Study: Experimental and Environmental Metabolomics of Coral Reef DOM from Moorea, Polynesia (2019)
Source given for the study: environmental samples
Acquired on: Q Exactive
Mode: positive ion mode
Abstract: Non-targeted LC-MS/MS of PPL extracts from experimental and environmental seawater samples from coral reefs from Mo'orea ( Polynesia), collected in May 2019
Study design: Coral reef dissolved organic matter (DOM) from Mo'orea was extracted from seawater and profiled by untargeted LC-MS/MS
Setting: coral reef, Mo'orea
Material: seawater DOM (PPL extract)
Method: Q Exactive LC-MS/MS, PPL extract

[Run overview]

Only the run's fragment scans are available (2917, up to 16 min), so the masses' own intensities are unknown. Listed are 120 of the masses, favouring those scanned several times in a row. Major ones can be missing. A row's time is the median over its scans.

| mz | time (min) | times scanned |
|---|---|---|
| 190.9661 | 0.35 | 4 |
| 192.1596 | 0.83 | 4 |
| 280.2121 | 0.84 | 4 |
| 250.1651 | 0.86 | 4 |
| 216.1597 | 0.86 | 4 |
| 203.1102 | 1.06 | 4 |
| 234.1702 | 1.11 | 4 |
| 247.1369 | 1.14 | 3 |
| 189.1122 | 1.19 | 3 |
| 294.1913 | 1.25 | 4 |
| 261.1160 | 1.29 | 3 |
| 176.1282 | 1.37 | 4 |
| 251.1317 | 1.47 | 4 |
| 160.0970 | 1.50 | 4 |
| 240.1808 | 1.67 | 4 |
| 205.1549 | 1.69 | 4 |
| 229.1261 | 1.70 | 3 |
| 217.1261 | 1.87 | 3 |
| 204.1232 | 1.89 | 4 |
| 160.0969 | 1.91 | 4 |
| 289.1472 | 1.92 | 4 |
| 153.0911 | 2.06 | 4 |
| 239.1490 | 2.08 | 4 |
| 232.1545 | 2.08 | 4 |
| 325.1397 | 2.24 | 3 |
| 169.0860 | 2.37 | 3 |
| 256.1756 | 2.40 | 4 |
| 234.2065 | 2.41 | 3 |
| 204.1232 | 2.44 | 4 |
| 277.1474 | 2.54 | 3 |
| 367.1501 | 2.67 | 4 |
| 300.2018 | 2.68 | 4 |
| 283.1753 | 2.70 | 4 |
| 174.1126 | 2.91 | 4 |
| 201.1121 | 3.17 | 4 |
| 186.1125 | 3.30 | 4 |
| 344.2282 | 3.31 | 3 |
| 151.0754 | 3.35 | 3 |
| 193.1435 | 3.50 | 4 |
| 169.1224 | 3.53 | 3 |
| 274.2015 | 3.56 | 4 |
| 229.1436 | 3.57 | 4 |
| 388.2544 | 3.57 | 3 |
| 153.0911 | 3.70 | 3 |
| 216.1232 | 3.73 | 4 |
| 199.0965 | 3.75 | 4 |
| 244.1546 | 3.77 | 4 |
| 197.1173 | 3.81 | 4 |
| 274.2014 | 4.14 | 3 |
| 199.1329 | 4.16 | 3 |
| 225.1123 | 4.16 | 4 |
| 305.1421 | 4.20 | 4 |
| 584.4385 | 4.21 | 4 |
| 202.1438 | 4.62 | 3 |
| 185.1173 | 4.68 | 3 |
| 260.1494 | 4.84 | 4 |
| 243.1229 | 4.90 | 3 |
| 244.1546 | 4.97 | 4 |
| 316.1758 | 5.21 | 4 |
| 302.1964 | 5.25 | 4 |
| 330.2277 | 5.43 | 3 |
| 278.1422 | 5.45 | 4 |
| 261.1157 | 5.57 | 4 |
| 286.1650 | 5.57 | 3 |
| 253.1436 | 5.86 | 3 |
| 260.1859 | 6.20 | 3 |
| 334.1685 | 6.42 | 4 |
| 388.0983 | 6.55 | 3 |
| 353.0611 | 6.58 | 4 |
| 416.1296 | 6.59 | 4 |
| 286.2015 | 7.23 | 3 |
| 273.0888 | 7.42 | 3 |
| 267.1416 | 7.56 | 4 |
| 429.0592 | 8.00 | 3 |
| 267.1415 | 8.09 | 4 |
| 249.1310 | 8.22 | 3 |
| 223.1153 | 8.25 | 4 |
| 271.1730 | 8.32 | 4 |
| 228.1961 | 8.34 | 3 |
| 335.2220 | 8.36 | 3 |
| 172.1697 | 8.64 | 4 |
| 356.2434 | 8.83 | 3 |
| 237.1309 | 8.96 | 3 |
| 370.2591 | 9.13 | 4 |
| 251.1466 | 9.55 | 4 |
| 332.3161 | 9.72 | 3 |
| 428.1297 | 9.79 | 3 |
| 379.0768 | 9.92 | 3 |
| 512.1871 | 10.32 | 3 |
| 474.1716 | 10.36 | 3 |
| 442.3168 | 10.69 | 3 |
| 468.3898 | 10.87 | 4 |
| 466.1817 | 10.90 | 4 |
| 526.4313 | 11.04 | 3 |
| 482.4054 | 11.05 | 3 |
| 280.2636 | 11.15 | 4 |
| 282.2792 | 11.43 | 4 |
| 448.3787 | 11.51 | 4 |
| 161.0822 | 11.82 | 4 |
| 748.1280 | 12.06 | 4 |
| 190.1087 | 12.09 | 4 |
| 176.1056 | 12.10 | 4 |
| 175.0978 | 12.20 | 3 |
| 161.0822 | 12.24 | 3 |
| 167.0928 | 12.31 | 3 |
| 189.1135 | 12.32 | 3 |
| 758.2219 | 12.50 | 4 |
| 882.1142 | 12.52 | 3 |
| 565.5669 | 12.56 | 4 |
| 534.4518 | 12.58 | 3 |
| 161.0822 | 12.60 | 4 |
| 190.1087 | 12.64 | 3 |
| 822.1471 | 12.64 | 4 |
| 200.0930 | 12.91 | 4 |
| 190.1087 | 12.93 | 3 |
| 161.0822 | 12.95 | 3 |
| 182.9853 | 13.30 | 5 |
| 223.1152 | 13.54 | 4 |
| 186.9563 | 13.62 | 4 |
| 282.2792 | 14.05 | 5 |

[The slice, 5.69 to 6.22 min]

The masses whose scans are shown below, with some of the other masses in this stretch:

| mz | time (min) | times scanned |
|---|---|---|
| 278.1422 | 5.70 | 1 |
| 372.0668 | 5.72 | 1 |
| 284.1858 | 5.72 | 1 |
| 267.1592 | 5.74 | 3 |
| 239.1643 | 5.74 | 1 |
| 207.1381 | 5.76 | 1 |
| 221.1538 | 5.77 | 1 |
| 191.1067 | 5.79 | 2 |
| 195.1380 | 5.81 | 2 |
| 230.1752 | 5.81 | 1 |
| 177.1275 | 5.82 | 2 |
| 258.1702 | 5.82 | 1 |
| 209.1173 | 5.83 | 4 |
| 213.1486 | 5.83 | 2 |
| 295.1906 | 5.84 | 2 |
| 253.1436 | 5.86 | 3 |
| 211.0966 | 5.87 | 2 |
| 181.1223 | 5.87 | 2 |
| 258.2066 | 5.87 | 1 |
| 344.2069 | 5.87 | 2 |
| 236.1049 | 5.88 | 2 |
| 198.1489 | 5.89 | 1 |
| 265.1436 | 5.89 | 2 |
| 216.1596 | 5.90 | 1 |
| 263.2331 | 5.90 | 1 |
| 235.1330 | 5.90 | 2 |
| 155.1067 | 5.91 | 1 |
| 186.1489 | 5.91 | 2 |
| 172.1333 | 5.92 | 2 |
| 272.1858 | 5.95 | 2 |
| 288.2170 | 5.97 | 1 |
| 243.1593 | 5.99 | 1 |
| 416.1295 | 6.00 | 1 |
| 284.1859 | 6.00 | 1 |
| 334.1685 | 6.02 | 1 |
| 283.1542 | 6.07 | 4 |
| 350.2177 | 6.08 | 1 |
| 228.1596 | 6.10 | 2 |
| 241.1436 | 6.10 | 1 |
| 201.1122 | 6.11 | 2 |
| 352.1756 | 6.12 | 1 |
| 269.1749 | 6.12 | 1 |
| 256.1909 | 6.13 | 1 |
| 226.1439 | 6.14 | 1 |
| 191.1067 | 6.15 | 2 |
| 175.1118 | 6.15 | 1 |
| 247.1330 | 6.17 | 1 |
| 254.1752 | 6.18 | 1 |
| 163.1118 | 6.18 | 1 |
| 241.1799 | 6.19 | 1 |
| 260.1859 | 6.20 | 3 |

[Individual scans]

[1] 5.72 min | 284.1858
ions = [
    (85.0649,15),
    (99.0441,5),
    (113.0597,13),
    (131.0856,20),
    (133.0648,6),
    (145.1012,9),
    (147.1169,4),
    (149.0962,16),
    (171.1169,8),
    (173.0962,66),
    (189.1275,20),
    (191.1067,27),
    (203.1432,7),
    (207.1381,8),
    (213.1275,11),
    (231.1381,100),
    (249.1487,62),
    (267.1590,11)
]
Ion formula C15H26NO4+; adduct and structure open. Estimated probability 1.00.
Fragment ions: m/z 85.0649 C5H9O+ | m/z 99.0441 C5H7O2+ | m/z 113.0597 C6H9O2+ | m/z 131.0856 C10H11+ | m/z 133.0648 C9H9O+ | m/z 145.1012 C11H13+ | m/z 147.1169 C11H15+ | m/z 171.1169 C13H15+ | m/z 173.0962 C12H13O+ | m/z 189.1275 C13H17O+ | m/z 191.1067 C12H15O2+ | m/z 203.1432 C14H19O+ | m/z 207.1381 C13H19O2+ (C2H7NO2 lost) | m/z 213.1275 C15H17O+ | m/z 231.1381 C15H19O2+ (2 H2O + NH3 lost) | m/z 249.1487 C15H21O3+ (H2O + NH3 lost) | m/z 267.1590 C15H23O4+ (NH3 lost)

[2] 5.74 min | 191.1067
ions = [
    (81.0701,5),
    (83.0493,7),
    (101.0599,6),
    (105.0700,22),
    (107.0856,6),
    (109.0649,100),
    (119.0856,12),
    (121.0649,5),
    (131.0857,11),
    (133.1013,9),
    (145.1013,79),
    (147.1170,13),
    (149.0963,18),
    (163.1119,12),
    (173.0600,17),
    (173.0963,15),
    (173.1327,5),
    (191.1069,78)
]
Ion formula C12H15O2+; adduct and structure open. Estimated probability 1.00.
Fragment ions: m/z 81.0701 C6H9+ | m/z 83.0493 C5H7O+ | m/z 101.0599 C5H9O2+ (C7H6 lost) | m/z 105.0700 C8H9+ (C4H6O2 lost) | m/z 107.0856 C8H11+ (C4H4O2 lost) | m/z 109.0649 C7H9O+ (C5H6O lost) | m/z 119.0856 C9H11+ (C3H4O2 lost) | m/z 121.0649 C8H9O+ (C4H6O lost) | m/z 131.0857 C10H11+ (C2H4O2 lost) | m/z 145.1013 C11H13+ (CH2O2 lost) | m/z 147.1170 C11H15+ (CO2 lost) | m/z 163.1119 C11H15O+ (CO lost) | m/z 173.0963 C12H13O+ (H2O lost) | m/z 191.1069 C12H15O2+ precursor

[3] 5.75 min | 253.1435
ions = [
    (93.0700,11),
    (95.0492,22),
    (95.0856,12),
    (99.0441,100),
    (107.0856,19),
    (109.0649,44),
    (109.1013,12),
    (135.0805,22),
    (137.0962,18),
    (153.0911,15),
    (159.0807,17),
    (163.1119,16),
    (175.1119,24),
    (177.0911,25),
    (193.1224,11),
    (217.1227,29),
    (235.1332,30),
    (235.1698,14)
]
Ion formula C14H21O4+; adduct and structure open. Estimated probability 1.00.
Fragment ions: m/z 93.0700 C7H9+ | m/z 95.0492 C6H7O+ | m/z 95.0856 C7H11+ | m/z 99.0441 C5H7O2+ | m/z 107.0856 C8H11+ | m/z 109.0649 C7H9O+ | m/z 109.1013 C8H13+ | m/z 137.0962 C9H13O+ | m/z 153.0911 C9H13O2+ | m/z 159.0807 C11H11O+ | m/z 163.1119 C11H15O+ (C3H6O3 lost) | m/z 175.1119 C12H15O+ (C2H6O3 lost) | m/z 177.0911 C11H13O2+ (C3H8O2 lost) | m/z 193.1224 C12H17O2+ (C2H4O2 lost) | m/z 217.1227 C14H17O2+ (2 H2O lost) | m/z 235.1332 C14H19O3+ (H2O lost)

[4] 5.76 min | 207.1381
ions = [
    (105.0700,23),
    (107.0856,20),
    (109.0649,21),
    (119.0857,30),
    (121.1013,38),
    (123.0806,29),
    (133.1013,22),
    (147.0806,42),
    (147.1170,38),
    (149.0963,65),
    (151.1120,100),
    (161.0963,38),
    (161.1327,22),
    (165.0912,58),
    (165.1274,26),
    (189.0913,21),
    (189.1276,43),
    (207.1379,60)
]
Ion formula C13H19O2+; adduct and structure open. Estimated probability 0.99.
Fragment ions: m/z 105.0700 C8H9+ | m/z 107.0856 C8H11+ | m/z 109.0649 C7H9O+ (C6H10O lost) | m/z 119.0857 C9H11+ (C4H8O2 lost) | m/z 147.0806 C10H11O+ (C3H8O lost) | m/z 147.1170 C11H15+ (C2H4O2 lost) | m/z 151.1120 C10H15O+ (C3H4O lost) | m/z 161.0963 C11H13O+ (C2H6O lost) | m/z 161.1327 C12H17+ (CH2O2 lost) | m/z 165.0912 C10H13O2+ (C3H6 lost) | m/z 165.1274 C11H17O+ (C2H2O lost) | m/z 189.1276 C13H17O+ (H2O lost) | m/z 207.1379 C13H19O2+ precursor

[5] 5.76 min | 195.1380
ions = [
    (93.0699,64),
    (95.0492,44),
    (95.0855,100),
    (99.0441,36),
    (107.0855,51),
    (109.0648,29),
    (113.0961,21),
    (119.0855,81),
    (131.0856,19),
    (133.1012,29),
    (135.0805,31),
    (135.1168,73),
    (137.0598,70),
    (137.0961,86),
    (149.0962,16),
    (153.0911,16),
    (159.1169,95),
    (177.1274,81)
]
Ion formula C12H19O2+; adduct and structure open. Estimated probability 1.00.
Fragment ions: m/z 93.0699 C7H9+ | m/z 95.0492 C6H7O+ | m/z 95.0855 C7H11+ | m/z 99.0441 C5H7O2+ (C7H12 lost) | m/z 107.0855 C8H11+ (C4H8O2 lost) | m/z 109.0648 C7H9O+ (C5H10O lost) | m/z 113.0961 C7H13O+ (C5H6O lost) | m/z 119.0855 C9H11+ (C3H8O2 lost) | m/z 131.0856 C10H11+ | m/z 135.1168 C10H15+ (C2H4O2 lost) | m/z 137.0598 C8H9O2+ (C4H10 lost) | m/z 137.0961 C9H13O+ (C3H6O lost) | m/z 153.0911 C9H13O2+ (C3H6 lost) | m/z 159.1169 C12H15+ (2 H2O lost) | m/z 177.1274 C12H17O+ (H2O lost)

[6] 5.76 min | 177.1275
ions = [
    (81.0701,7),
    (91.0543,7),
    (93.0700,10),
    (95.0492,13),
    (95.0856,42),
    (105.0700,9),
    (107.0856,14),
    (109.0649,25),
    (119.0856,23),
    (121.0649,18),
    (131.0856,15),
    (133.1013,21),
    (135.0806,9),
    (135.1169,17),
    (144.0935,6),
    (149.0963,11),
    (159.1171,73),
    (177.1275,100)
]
Ion formula C12H17O+; adduct and structure open. Estimated probability 1.00.
Fragment ions: m/z 81.0701 C6H9+ (C6H8O lost) | m/z 91.0543 C7H7+ (C5H10O lost) | m/z 93.0700 C7H9+ (C5H8O lost) | m/z 95.0492 C6H7O+ (C6H10 lost) | m/z 95.0856 C7H11+ (C5H6O lost) | m/z 105.0700 C8H9+ (C4H8O lost) | m/z 107.0856 C8H11+ (C4H6O lost) | m/z 109.0649 C7H9O+ (C5H8 lost) | m/z 119.0856 C9H11+ (C3H6O lost) | m/z 121.0649 C8H9O+ (C4H8 lost) | m/z 131.0856 C10H11+ (C2H6O lost) | m/z 135.1169 C10H15+ (C2H2O lost) | m/z 159.1171 C12H15+ (H2O lost) | m/z 177.1275 C12H17O+ precursor

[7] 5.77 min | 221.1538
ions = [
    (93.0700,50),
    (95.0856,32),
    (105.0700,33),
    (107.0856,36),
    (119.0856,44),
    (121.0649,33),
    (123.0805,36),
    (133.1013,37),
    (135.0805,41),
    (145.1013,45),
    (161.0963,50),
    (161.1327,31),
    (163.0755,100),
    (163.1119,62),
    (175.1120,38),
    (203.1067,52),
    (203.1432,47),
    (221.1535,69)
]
Ion formula C14H21O2+; adduct and structure open. Estimated probability 1.00.
Fragment ions: m/z 93.0700 C7H9+ | m/z 95.0856 C7H11+ | m/z 105.0700 C8H9+ | m/z 107.0856 C8H11+ | m/z 119.0856 C9H11+ | m/z 121.0649 C8H9O+ | m/z 145.1013 C11H13+ (C3H8O2 lost) | m/z 161.0963 C11H13O+ (C3H8O lost) | m/z 161.1327 C12H17+ (C2H4O2 lost) | m/z 163.0755 C10H11O2+ (C4H10 lost) | m/z 163.1119 C11H15O+ (C3H6O lost) | m/z 175.1120 C12H15O+ (C2H6O lost) | m/z 203.1432 C14H19O+ (H2O lost) | m/z 221.1535 C14H21O2+ precursor

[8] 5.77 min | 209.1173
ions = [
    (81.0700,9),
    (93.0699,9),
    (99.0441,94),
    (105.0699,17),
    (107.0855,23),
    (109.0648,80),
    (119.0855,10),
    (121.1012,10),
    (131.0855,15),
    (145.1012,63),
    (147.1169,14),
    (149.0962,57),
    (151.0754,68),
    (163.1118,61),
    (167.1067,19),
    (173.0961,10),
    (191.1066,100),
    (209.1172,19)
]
Ion formula C12H17O3+; adduct and structure open. Estimated probability 1.00.
Fragment ions: m/z 81.0700 C6H9+ | m/z 93.0699 C7H9+ | m/z 99.0441 C5H7O2+ | m/z 105.0699 C8H9+ | m/z 107.0855 C8H11+ | m/z 109.0648 C7H9O+ | m/z 119.0855 C9H11+ (C3H6O3 lost) | m/z 131.0855 C10H11+ (C2H6O3 lost) | m/z 145.1012 C11H13+ (CH2O2 + H2O lost) | m/z 147.1169 C11H15+ (CH2O3 lost) | m/z 151.0754 C9H11O2+ (C3H6O lost) | m/z 163.1118 C11H15O+ (CH2O2 lost) | m/z 167.1067 C10H15O2+ (C2H2O lost) | m/z 173.0961 C12H13O+ (2 H2O lost) | m/z 191.1066 C12H15O2+ (H2O lost) | m/z 209.1172 C12H17O3+ precursor

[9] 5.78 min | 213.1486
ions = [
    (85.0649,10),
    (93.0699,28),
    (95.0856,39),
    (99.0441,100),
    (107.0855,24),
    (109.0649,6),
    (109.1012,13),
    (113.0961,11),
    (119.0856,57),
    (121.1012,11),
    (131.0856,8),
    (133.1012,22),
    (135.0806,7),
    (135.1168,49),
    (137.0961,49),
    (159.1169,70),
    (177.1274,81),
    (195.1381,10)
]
Ion formula C12H21O3+; adduct and structure open. Estimated probability 1.00.
Fragment ions: m/z 85.0649 C5H9O+ | m/z 93.0699 C7H9+ | m/z 95.0856 C7H11+ | m/z 99.0441 C5H7O2+ | m/z 107.0855 C8H11+ | m/z 109.0649 C7H9O+ | m/z 109.1012 C8H13+ | m/z 113.0961 C7H13O+ | m/z 119.0856 C9H11+ | m/z 131.0856 C10H11+ | m/z 135.1168 C10H15+ (C2H6O3 lost) | m/z 137.0961 C9H13O+ (C3H8O2 lost) | m/z 159.1169 C12H15+ (3 H2O lost) | m/z 177.1274 C12H17O+ (2 H2O lost) | m/z 195.1381 C12H19O2+ (H2O lost)

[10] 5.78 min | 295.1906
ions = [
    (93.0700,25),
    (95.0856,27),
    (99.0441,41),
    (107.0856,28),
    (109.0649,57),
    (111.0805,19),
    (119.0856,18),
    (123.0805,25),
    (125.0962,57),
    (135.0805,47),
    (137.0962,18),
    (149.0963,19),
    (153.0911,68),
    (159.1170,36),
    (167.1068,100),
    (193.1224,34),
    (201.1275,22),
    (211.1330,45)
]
Likely formula C17H26O4 ([M+H]+, ion C17H27O4+). Estimated probability 0.80.
Fragment ions: m/z 93.0700 C7H9+ | m/z 95.0856 C7H11+ | m/z 99.0441 C5H7O2+ | m/z 107.0856 C8H11+ | m/z 109.0649 C7H9O+ | m/z 111.0805 C7H11O+ | m/z 119.0856 C9H11+ | m/z 125.0962 C8H13O+ | m/z 137.0962 C9H13O+ | m/z 153.0911 C9H13O2+ | m/z 159.1170 C12H15+ | m/z 167.1068 C10H15O2+ | m/z 193.1224 C12H17O2+ | m/z 201.1275 C14H17O+ | m/z 211.1330 C12H19O3+ (C5H8O lost)

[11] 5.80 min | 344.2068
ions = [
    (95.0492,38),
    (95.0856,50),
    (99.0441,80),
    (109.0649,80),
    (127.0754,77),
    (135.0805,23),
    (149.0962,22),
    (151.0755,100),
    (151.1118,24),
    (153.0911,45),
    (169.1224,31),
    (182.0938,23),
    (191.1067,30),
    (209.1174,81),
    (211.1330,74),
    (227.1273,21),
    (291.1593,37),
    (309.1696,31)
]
Likely formula C17H26O6 ([M+NH4]+, ion C17H30NO6+). Estimated probability 0.95.
Fragment ions: m/z 95.0492 C6H7O+ | m/z 95.0856 C7H11+ | m/z 99.0441 C5H7O2+ | m/z 109.0649 C7H9O+ | m/z 127.0754 C7H11O2+ | m/z 151.0755 C9H11O2+ | m/z 151.1118 C10H15O+ | m/z 153.0911 C9H13O2+ | m/z 169.1224 C10H17O2+ | m/z 182.0938 C10H14O3+• | m/z 209.1174 C12H17O3+ | m/z 211.1330 C12H19O3+ | m/z 227.1273 C12H19O4+ | m/z 291.1593 C17H23O4+ (2 H2O + NH3 lost) | m/z 309.1696 C17H25O5+ (H2O + NH3 lost)

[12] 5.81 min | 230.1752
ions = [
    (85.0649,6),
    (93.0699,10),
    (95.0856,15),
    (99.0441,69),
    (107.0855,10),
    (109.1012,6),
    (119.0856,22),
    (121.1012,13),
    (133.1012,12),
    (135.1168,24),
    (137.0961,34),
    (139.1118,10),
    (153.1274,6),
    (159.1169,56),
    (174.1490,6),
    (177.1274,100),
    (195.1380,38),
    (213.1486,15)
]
Ion formula C12H24NO3+; adduct and structure open. Estimated probability 1.00.
Fragment ions: m/z 85.0649 C5H9O+ | m/z 93.0699 C7H9+ | m/z 95.0856 C7H11+ | m/z 99.0441 C5H7O2+ | m/z 107.0855 C8H11+ | m/z 109.1012 C8H13+ | m/z 119.0856 C9H11+ | m/z 135.1168 C10H15+ | m/z 137.0961 C9H13O+ | m/z 139.1118 C9H15O+ (C3H9NO2 lost) | m/z 153.1274 C10H17O+ (C2H7NO2 lost) | m/z 159.1169 C12H15+ | m/z 174.1490 C9H20NO2+ (C3H4O lost) | m/z 177.1274 C12H17O+ (2 H2O + NH3 lost) | m/z 195.1380 C12H19O2+ (H2O + NH3 lost) | m/z 213.1486 C12H21O3+ (NH3 lost)

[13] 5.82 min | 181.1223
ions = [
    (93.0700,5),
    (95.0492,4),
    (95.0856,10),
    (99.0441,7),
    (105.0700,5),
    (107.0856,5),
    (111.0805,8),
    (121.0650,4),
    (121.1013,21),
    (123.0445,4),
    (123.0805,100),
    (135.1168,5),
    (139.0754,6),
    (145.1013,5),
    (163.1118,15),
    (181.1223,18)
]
Ion formula C11H17O2+; adduct and structure open. Estimated probability 1.00.
Fragment ions: m/z 93.0700 C7H9+ (C4H8O2 lost) | m/z 95.0856 C7H11+ (C4H6O2 lost) | m/z 99.0441 C5H7O2+ (C6H10 lost) | m/z 105.0700 C8H9+ (C3H8O2 lost) | m/z 107.0856 C8H11+ (C3H6O2 lost) | m/z 111.0805 C7H11O+ (C4H6O lost) | m/z 135.1168 C10H15+ (CH2O2 lost) | m/z 139.0754 C8H11O2+ (C3H6 lost) | m/z 145.1013 C11H13+ (2 H2O lost) | m/z 163.1118 C11H15O+ (H2O lost) | m/z 181.1223 C11H17O2+ precursor

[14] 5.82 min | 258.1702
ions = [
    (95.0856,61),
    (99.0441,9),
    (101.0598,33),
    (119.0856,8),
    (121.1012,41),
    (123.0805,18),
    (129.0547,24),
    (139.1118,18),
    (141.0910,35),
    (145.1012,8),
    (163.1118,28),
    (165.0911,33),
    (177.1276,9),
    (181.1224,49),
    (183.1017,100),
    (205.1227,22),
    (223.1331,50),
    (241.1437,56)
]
Ion formula C13H24NO4+; adduct and structure open. Estimated probability 1.00.
Fragment ions: m/z 95.0856 C7H11+ | m/z 99.0441 C5H7O2+ | m/z 101.0598 C5H9O2+ | m/z 119.0856 C9H11+ | m/z 129.0547 C6H9O3+ | m/z 139.1118 C9H15O+ | m/z 141.0910 C8H13O2+ | m/z 145.1012 C11H13+ | m/z 163.1118 C11H15O+ | m/z 165.0911 C10H13O2+ | m/z 177.1276 C12H17O+ | m/z 181.1224 C11H17O2+ (C2H7NO2 lost) | m/z 183.1017 C10H15O3+ (C3H9NO lost) | m/z 205.1227 C13H17O2+ (2 H2O + NH3 lost) | m/z 223.1331 C13H19O3+ (H2O + NH3 lost) | m/z 241.1437 C13H21O4+ (NH3 lost)

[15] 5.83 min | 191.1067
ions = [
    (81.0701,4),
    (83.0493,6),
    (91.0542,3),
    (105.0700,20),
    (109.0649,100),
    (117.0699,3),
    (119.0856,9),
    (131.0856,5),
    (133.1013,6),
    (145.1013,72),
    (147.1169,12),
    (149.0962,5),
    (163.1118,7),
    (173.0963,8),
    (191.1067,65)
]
Ion formula C12H15O2+; adduct and structure open. Estimated probability 1.00.
Fragment ions: m/z 83.0493 C5H7O+ | m/z 105.0700 C8H9+ (C4H6O2 lost) | m/z 109.0649 C7H9O+ (C5H6O lost) | m/z 119.0856 C9H11+ (C3H4O2 lost) | m/z 131.0856 C10H11+ (C2H4O2 lost) | m/z 145.1013 C11H13+ (CH2O2 lost) | m/z 147.1169 C11H15+ (CO2 lost) | m/z 163.1118 C11H15O+ (CO lost) | m/z 173.0963 C12H13O+ (H2O lost) | m/z 191.1067 C12H15O2+ precursor

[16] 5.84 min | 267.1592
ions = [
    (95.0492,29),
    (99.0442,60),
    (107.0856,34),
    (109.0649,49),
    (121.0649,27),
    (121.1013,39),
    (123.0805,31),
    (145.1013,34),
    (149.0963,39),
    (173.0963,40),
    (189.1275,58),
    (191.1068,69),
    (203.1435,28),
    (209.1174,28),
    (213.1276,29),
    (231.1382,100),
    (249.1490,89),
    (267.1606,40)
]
Ion formula C15H23O4+; adduct and structure open. Estimated probability 1.00.
Fragment ions: m/z 95.0492 C6H7O+ | m/z 99.0442 C5H7O2+ | m/z 107.0856 C8H11+ | m/z 109.0649 C7H9O+ | m/z 121.0649 C8H9O+ | m/z 145.1013 C11H13+ | m/z 173.0963 C12H13O+ | m/z 189.1275 C13H17O+ (C2H6O3 lost) | m/z 191.1068 C12H15O2+ (C3H8O2 lost) | m/z 203.1435 C14H19O+ (CH2O2 + H2O lost) | m/z 209.1174 C12H17O3+ (C3H6O lost) | m/z 213.1276 C15H17O+ (3 H2O lost) | m/z 231.1382 C15H19O2+ (2 H2O lost) | m/z 249.1490 C15H21O3+ (H2O lost) | m/z 267.1606 C15H23O4+ precursor

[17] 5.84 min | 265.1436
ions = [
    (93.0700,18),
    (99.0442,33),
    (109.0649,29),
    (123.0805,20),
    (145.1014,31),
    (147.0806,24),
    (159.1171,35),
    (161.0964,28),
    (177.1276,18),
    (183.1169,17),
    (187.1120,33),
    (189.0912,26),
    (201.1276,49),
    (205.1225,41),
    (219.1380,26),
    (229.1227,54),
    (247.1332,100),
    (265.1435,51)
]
Ion formula C15H21O4+; adduct and structure open. Estimated probability 1.00.
Fragment ions: m/z 93.0700 C7H9+ | m/z 99.0442 C5H7O2+ | m/z 109.0649 C7H9O+ | m/z 145.1014 C11H13+ | m/z 147.0806 C10H11O+ | m/z 159.1171 C12H15+ | m/z 161.0964 C11H13O+ | m/z 177.1276 C12H17O+ (C3H4O3 lost) | m/z 183.1169 C14H15+ | m/z 187.1120 C13H15O+ (C2H6O3 lost) | m/z 189.0912 C12H13O2+ (C3H8O2 lost) | m/z 201.1276 C14H17O+ (CH2O2 + H2O lost) | m/z 205.1225 C13H17O2+ (C2H4O2 lost) | m/z 219.1380 C14H19O2+ (CH2O2 lost) | m/z 229.1227 C15H17O2+ (2 H2O lost) | m/z 247.1332 C15H19O3+ (H2O lost) | m/z 265.1435 C15H21O4+ precursor

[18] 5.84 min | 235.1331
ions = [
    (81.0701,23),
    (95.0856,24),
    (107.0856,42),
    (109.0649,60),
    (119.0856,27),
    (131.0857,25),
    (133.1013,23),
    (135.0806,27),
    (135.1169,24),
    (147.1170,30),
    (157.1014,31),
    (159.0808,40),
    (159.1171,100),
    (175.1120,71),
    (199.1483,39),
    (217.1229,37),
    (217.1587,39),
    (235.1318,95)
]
Ion formula C14H19O3+; adduct and structure open. Estimated probability 1.00.
Fragment ions: m/z 81.0701 C6H9+ | m/z 95.0856 C7H11+ | m/z 107.0856 C8H11+ | m/z 109.0649 C7H9O+ | m/z 119.0856 C9H11+ | m/z 131.0857 C10H11+ | m/z 135.1169 C10H15+ | m/z 147.1170 C11H15+ (C3H4O3 lost) | m/z 157.1014 C12H13+ (C2H6O3 lost) | m/z 159.0808 C11H11O+ (C3H8O2 lost) | m/z 159.1171 C12H15+ (C2H4O3 lost) | m/z 175.1120 C12H15O+ (C2H4O2 lost) | m/z 217.1229 C14H17O2+ (H2O lost) | m/z 235.1318 C14H19O3+ precursor

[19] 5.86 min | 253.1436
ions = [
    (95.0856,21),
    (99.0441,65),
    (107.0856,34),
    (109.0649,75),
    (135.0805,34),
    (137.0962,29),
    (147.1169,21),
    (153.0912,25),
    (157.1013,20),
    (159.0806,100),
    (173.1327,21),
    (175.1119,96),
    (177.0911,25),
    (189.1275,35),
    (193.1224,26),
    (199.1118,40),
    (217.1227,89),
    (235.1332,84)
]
Ion formula C14H21O4+; adduct and structure open. Estimated probability 1.00.
Fragment ions: m/z 95.0856 C7H11+ | m/z 99.0441 C5H7O2+ | m/z 107.0856 C8H11+ | m/z 109.0649 C7H9O+ | m/z 137.0962 C9H13O+ | m/z 147.1169 C11H15+ | m/z 153.0912 C9H13O2+ | m/z 157.1013 C12H13+ | m/z 159.0806 C11H11O+ | m/z 173.1327 C13H17+ (CH4O4 lost) | m/z 175.1119 C12H15O+ (C2H6O3 lost) | m/z 177.0911 C11H13O2+ (C3H8O2 lost) | m/z 189.1275 C13H17O+ (CH2O2 + H2O lost) | m/z 193.1224 C12H17O2+ (C2H4O2 lost) | m/z 199.1118 C14H15O+ (3 H2O lost) | m/z 217.1227 C14H17O2+ (2 H2O lost) | m/z 235.1332 C14H19O3+ (H2O lost)

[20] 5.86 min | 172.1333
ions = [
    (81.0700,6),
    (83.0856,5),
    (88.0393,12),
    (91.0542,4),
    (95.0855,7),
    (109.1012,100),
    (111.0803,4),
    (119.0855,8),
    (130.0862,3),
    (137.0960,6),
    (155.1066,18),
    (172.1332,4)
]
Likely formula C9H14O2 ([M+NH4]+, ion C9H18NO2+). Estimated probability 0.83.
Fragment ions: m/z 81.0700 C6H9+ (C3H9NO2 lost) | m/z 83.0856 C6H11+ (C3H7NO2 lost) | m/z 95.0855 C7H11+ (C2H7NO2 lost) | m/z 109.1012 C8H13+ (CH5NO2 lost) | m/z 111.0803 C7H11O+ (C2H7NO lost) | m/z 119.0855 C9H11+ (2 H2O + NH3 lost) | m/z 137.0960 C9H13O+ (H2O + NH3 lost) | m/z 155.1066 C9H15O2+ (NH3 lost) | m/z 172.1332 C9H18NO2+ precursor

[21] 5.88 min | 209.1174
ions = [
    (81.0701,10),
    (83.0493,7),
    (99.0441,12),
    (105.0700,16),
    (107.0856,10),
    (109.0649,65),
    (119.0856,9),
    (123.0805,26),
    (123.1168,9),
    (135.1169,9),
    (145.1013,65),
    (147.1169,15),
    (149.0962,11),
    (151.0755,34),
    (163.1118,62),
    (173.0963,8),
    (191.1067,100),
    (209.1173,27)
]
Level 3: related to the [M+H]+ ion of 3,4-Dimethyl-5-pentyl-2-furanpropanoic acid, CCCCCc1oc(CCC(=O)O)c(C)c1C, with -C2H6 (-30.0470 Da). (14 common, 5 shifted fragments) So [M+H]+ of C12H16O3. The link is tentative.
Fragment ions: m/z 81.0701 C6H9+ | m/z 105.0700 C8H9+ | m/z 107.0856 C8H11+ | m/z 109.0649 C7H9O+ | m/z 119.0856 C9H11+ (C3H6O3 lost) | m/z 123.1168 C9H15+ (C3H2O3 lost) | m/z 145.1013 C11H13+ (CH2O2 + H2O lost) | m/z 147.1169 C11H15+ (CH2O3 lost) | m/z 151.0755 C9H11O2+ (C3H6O lost) | m/z 163.1118 C11H15O+ (CH2O2 lost) | m/z 173.0963 C12H13O+ (2 H2O lost) | m/z 191.1067 C12H15O2+ (H2O lost) | m/z 209.1173 C12H17O3+ precursor

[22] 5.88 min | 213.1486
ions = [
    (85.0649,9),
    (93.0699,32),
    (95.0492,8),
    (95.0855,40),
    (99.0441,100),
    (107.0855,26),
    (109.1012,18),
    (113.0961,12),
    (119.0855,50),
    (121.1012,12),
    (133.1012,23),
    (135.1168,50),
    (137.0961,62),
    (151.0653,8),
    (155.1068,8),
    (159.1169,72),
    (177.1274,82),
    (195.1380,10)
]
Ion formula C12H21O3+; adduct and structure open. Estimated probability 1.00.
Fragment ions: m/z 85.0649 C5H9O+ | m/z 93.0699 C7H9+ | m/z 95.0492 C6H7O+ | m/z 95.0855 C7H11+ | m/z 99.0441 C5H7O2+ | m/z 107.0855 C8H11+ | m/z 109.1012 C8H13+ | m/z 113.0961 C7H13O+ | m/z 119.0855 C9H11+ | m/z 135.1168 C10H15+ (C2H6O3 lost) | m/z 137.0961 C9H13O+ (C3H8O2 lost) | m/z 155.1068 C9H15O2+ (C3H6O lost) | m/z 159.1169 C12H15+ (3 H2O lost) | m/z 177.1274 C12H17O+ (2 H2O lost) | m/z 195.1380 C12H19O2+ (H2O lost)

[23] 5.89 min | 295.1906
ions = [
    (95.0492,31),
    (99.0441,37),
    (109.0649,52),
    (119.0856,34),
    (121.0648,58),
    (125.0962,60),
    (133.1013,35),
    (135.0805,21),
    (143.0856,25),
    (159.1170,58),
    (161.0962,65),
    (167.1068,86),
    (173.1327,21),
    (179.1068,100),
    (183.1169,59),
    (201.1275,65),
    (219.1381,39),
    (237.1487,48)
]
Likely formula C17H26O4 ([M+H]+, ion C17H27O4+). Estimated probability 0.86.
Fragment ions: m/z 95.0492 C6H7O+ | m/z 99.0441 C5H7O2+ | m/z 109.0649 C7H9O+ | m/z 119.0856 C9H11+ | m/z 121.0648 C8H9O+ | m/z 125.0962 C8H13O+ | m/z 143.0856 C11H11+ | m/z 159.1170 C12H15+ | m/z 161.0962 C11H13O+ | m/z 167.1068 C10H15O2+ | m/z 173.1327 C13H17+ | m/z 179.1068 C11H15O2+ | m/z 183.1169 C14H15+ | m/z 201.1275 C14H17O+ | m/z 219.1381 C14H19O2+ (C3H8O2 lost) | m/z 237.1487 C14H21O3+ (C3H6O lost)

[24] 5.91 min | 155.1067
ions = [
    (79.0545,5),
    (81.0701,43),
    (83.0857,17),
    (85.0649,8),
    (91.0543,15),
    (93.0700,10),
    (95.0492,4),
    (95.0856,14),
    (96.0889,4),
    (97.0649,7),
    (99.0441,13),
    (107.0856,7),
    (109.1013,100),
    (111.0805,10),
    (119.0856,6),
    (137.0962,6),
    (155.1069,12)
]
Ion formula C9H15O2+; adduct and structure open. Estimated probability 1.00.
Fragment ions: m/z 79.0545 C6H7+ (C3H8O2 lost) | m/z 81.0701 C6H9+ (C3H6O2 lost) | m/z 83.0857 C6H11+ (C3H4O2 lost) | m/z 85.0649 C5H9O+ (C4H6O lost) | m/z 91.0543 C7H7+ | m/z 93.0700 C7H9+ (C2H6O2 lost) | m/z 95.0856 C7H11+ (C2H4O2 lost) | m/z 97.0649 C6H9O+ (C3H6O lost) | m/z 99.0441 C5H7O2+ (C4H8 lost) | m/z 107.0856 C8H11+ (CH4O2 lost) | m/z 109.1013 C8H13+ (CH2O2 lost) | m/z 111.0805 C7H11O+ (C2H4O lost) | m/z 119.0856 C9H11+ (2 H2O lost) | m/z 137.0962 C9H13O+ (H2O lost) | m/z 155.1069 C9H15O2+ precursor

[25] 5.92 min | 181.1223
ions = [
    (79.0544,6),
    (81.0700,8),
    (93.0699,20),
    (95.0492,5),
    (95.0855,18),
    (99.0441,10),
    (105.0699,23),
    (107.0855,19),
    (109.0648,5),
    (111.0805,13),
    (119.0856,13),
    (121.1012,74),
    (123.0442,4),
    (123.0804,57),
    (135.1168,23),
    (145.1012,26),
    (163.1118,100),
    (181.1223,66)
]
Ion formula C11H17O2+; adduct and structure open. Estimated probability 1.00.
Fragment ions: m/z 79.0544 C6H7+ | m/z 81.0700 C6H9+ | m/z 93.0699 C7H9+ (C4H8O2 lost) | m/z 95.0492 C6H7O+ (C5H10O lost) | m/z 95.0855 C7H11+ (C4H6O2 lost) | m/z 99.0441 C5H7O2+ (C6H10 lost) | m/z 105.0699 C8H9+ (C3H8O2 lost) | m/z 107.0855 C8H11+ (C3H6O2 lost) | m/z 109.0648 C7H9O+ (C4H8O lost) | m/z 111.0805 C7H11O+ (C4H6O lost) | m/z 119.0856 C9H11+ (C2H6O2 lost) | m/z 123.0442 C7H7O2+ (C4H10 lost) | m/z 135.1168 C10H15+ (CH2O2 lost) | m/z 145.1012 C11H13+ (2 H2O lost) | m/z 163.1118 C11H15O+ (H2O lost) | m/z 181.1223 C11H17O2+ precursor

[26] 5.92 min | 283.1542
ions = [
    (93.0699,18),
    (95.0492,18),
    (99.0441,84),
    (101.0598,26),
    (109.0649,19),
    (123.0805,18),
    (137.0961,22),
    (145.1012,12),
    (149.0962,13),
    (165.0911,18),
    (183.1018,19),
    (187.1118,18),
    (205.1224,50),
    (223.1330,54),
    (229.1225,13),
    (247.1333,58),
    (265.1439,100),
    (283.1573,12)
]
Ion formula C15H23O5+; adduct and structure open. Estimated probability 1.00.
Fragment ions: m/z 93.0699 C7H9+ | m/z 95.0492 C6H7O+ | m/z 99.0441 C5H7O2+ | m/z 101.0598 C5H9O2+ | m/z 109.0649 C7H9O+ | m/z 137.0961 C9H13O+ | m/z 145.1012 C11H13+ | m/z 165.0911 C10H13O2+ | m/z 183.1018 C10H15O3+ | m/z 187.1118 C13H15O+ | m/z 205.1224 C13H17O2+ (C2H6O3 lost) | m/z 223.1330 C13H19O3+ (C2H4O2 lost) | m/z 229.1225 C15H17O2+ (3 H2O lost) | m/z 247.1333 C15H19O3+ (2 H2O lost) | m/z 265.1439 C15H21O4+ (H2O lost) | m/z 283.1573 C15H23O5+ precursor

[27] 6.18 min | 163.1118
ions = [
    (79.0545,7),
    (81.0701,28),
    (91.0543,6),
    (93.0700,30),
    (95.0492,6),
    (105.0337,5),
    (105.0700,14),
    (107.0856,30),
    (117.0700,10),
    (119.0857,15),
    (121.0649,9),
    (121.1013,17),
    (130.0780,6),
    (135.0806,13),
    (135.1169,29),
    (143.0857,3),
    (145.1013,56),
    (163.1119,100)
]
Ion formula C11H15O+; adduct and structure open. Estimated probability 1.00.
Fragment ions: m/z 79.0545 C6H7+ (C5H8O lost) | m/z 81.0701 C6H9+ (C5H6O lost) | m/z 91.0543 C7H7+ (C4H8O lost) | m/z 93.0700 C7H9+ (C4H6O lost) | m/z 95.0492 C6H7O+ (C5H8 lost) | m/z 105.0337 C7H5O+ (C4H10 lost) | m/z 105.0700 C8H9+ (C3H6O lost) | m/z 107.0856 C8H11+ (C3H4O lost) | m/z 117.0700 C9H9+ (C2H6O lost) | m/z 119.0857 C9H11+ (C2H4O lost) | m/z 121.0649 C8H9O+ (C3H6 lost) | m/z 130.0780 C10H10+• | m/z 135.1169 C10H15+ (CO lost) | m/z 145.1013 C11H13+ (H2O lost) | m/z 163.1119 C11H15O+ precursor

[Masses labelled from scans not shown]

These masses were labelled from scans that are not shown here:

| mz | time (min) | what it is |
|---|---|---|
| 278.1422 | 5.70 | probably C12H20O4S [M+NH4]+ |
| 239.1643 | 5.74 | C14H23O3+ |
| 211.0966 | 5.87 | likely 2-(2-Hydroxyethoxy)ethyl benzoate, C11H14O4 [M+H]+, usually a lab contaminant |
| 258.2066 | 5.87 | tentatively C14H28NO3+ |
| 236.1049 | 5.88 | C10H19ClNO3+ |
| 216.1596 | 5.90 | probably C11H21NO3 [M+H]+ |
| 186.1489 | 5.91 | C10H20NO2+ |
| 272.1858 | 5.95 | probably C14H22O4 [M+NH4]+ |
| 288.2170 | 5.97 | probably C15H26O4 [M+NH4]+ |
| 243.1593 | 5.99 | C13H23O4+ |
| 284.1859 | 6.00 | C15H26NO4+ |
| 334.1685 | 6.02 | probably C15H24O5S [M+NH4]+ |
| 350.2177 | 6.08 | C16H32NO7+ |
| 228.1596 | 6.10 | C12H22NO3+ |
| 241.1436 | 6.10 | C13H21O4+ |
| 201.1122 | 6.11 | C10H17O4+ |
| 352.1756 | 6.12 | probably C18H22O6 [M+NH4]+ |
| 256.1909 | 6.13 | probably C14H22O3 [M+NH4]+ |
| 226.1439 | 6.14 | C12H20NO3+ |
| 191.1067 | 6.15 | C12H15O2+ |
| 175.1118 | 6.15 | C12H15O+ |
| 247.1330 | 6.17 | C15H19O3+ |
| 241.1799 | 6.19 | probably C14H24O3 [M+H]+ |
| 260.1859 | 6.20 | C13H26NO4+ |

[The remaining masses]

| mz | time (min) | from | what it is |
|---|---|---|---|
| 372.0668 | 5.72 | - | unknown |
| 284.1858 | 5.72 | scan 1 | C15H26NO4+ |
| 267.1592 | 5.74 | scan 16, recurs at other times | C15H23O4+ (perhaps background, or a peak's tail) |
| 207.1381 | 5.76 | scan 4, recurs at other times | C13H19O2+ (perhaps background, or a peak's tail) |
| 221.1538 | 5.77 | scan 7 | C14H21O2+ |
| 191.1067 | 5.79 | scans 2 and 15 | C12H15O2+ |
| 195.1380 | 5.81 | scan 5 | C12H19O2+ |
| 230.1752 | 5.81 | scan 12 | C12H24NO3+ |
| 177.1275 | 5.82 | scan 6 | C12H17O+ |
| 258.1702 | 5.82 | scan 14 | C13H24NO4+ |
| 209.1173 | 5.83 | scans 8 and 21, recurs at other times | probably C12H16O3 [M+H]+ (perhaps background, or a peak's tail) |
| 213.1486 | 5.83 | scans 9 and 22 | C12H21O3+ |
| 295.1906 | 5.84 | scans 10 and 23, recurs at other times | probably C17H26O4 [M+H]+ (perhaps background, or a peak's tail) |
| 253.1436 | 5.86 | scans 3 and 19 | C14H21O4+ |
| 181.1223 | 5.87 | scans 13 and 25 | C11H17O2+ |
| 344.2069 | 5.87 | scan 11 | probably C17H26O6 [M+NH4]+ |
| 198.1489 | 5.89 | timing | probably [M+H-H2O]+ of the molecule that gives 216.1596 (C11H21NO3) |
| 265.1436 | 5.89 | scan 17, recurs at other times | C15H21O4+ (perhaps background, or a peak's tail) |
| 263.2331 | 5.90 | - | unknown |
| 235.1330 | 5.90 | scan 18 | C14H19O3+ |
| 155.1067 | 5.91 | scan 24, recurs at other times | C9H15O2+ (perhaps background, or a peak's tail) |
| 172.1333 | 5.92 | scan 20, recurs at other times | probably C9H14O2 [M+NH4]+ (perhaps background, or a peak's tail) |
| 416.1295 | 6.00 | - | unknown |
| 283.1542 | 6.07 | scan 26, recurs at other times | C15H23O5+ (perhaps background, or a peak's tail) |
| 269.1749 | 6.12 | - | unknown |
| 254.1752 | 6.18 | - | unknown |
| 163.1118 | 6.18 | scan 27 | C11H15O+ |

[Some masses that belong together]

- At 5.90 min, 2 masses probably come from one molecule, C11H21NO3: 216.1596 [M+H]+ and 198.1489 [M+H-H2O]+.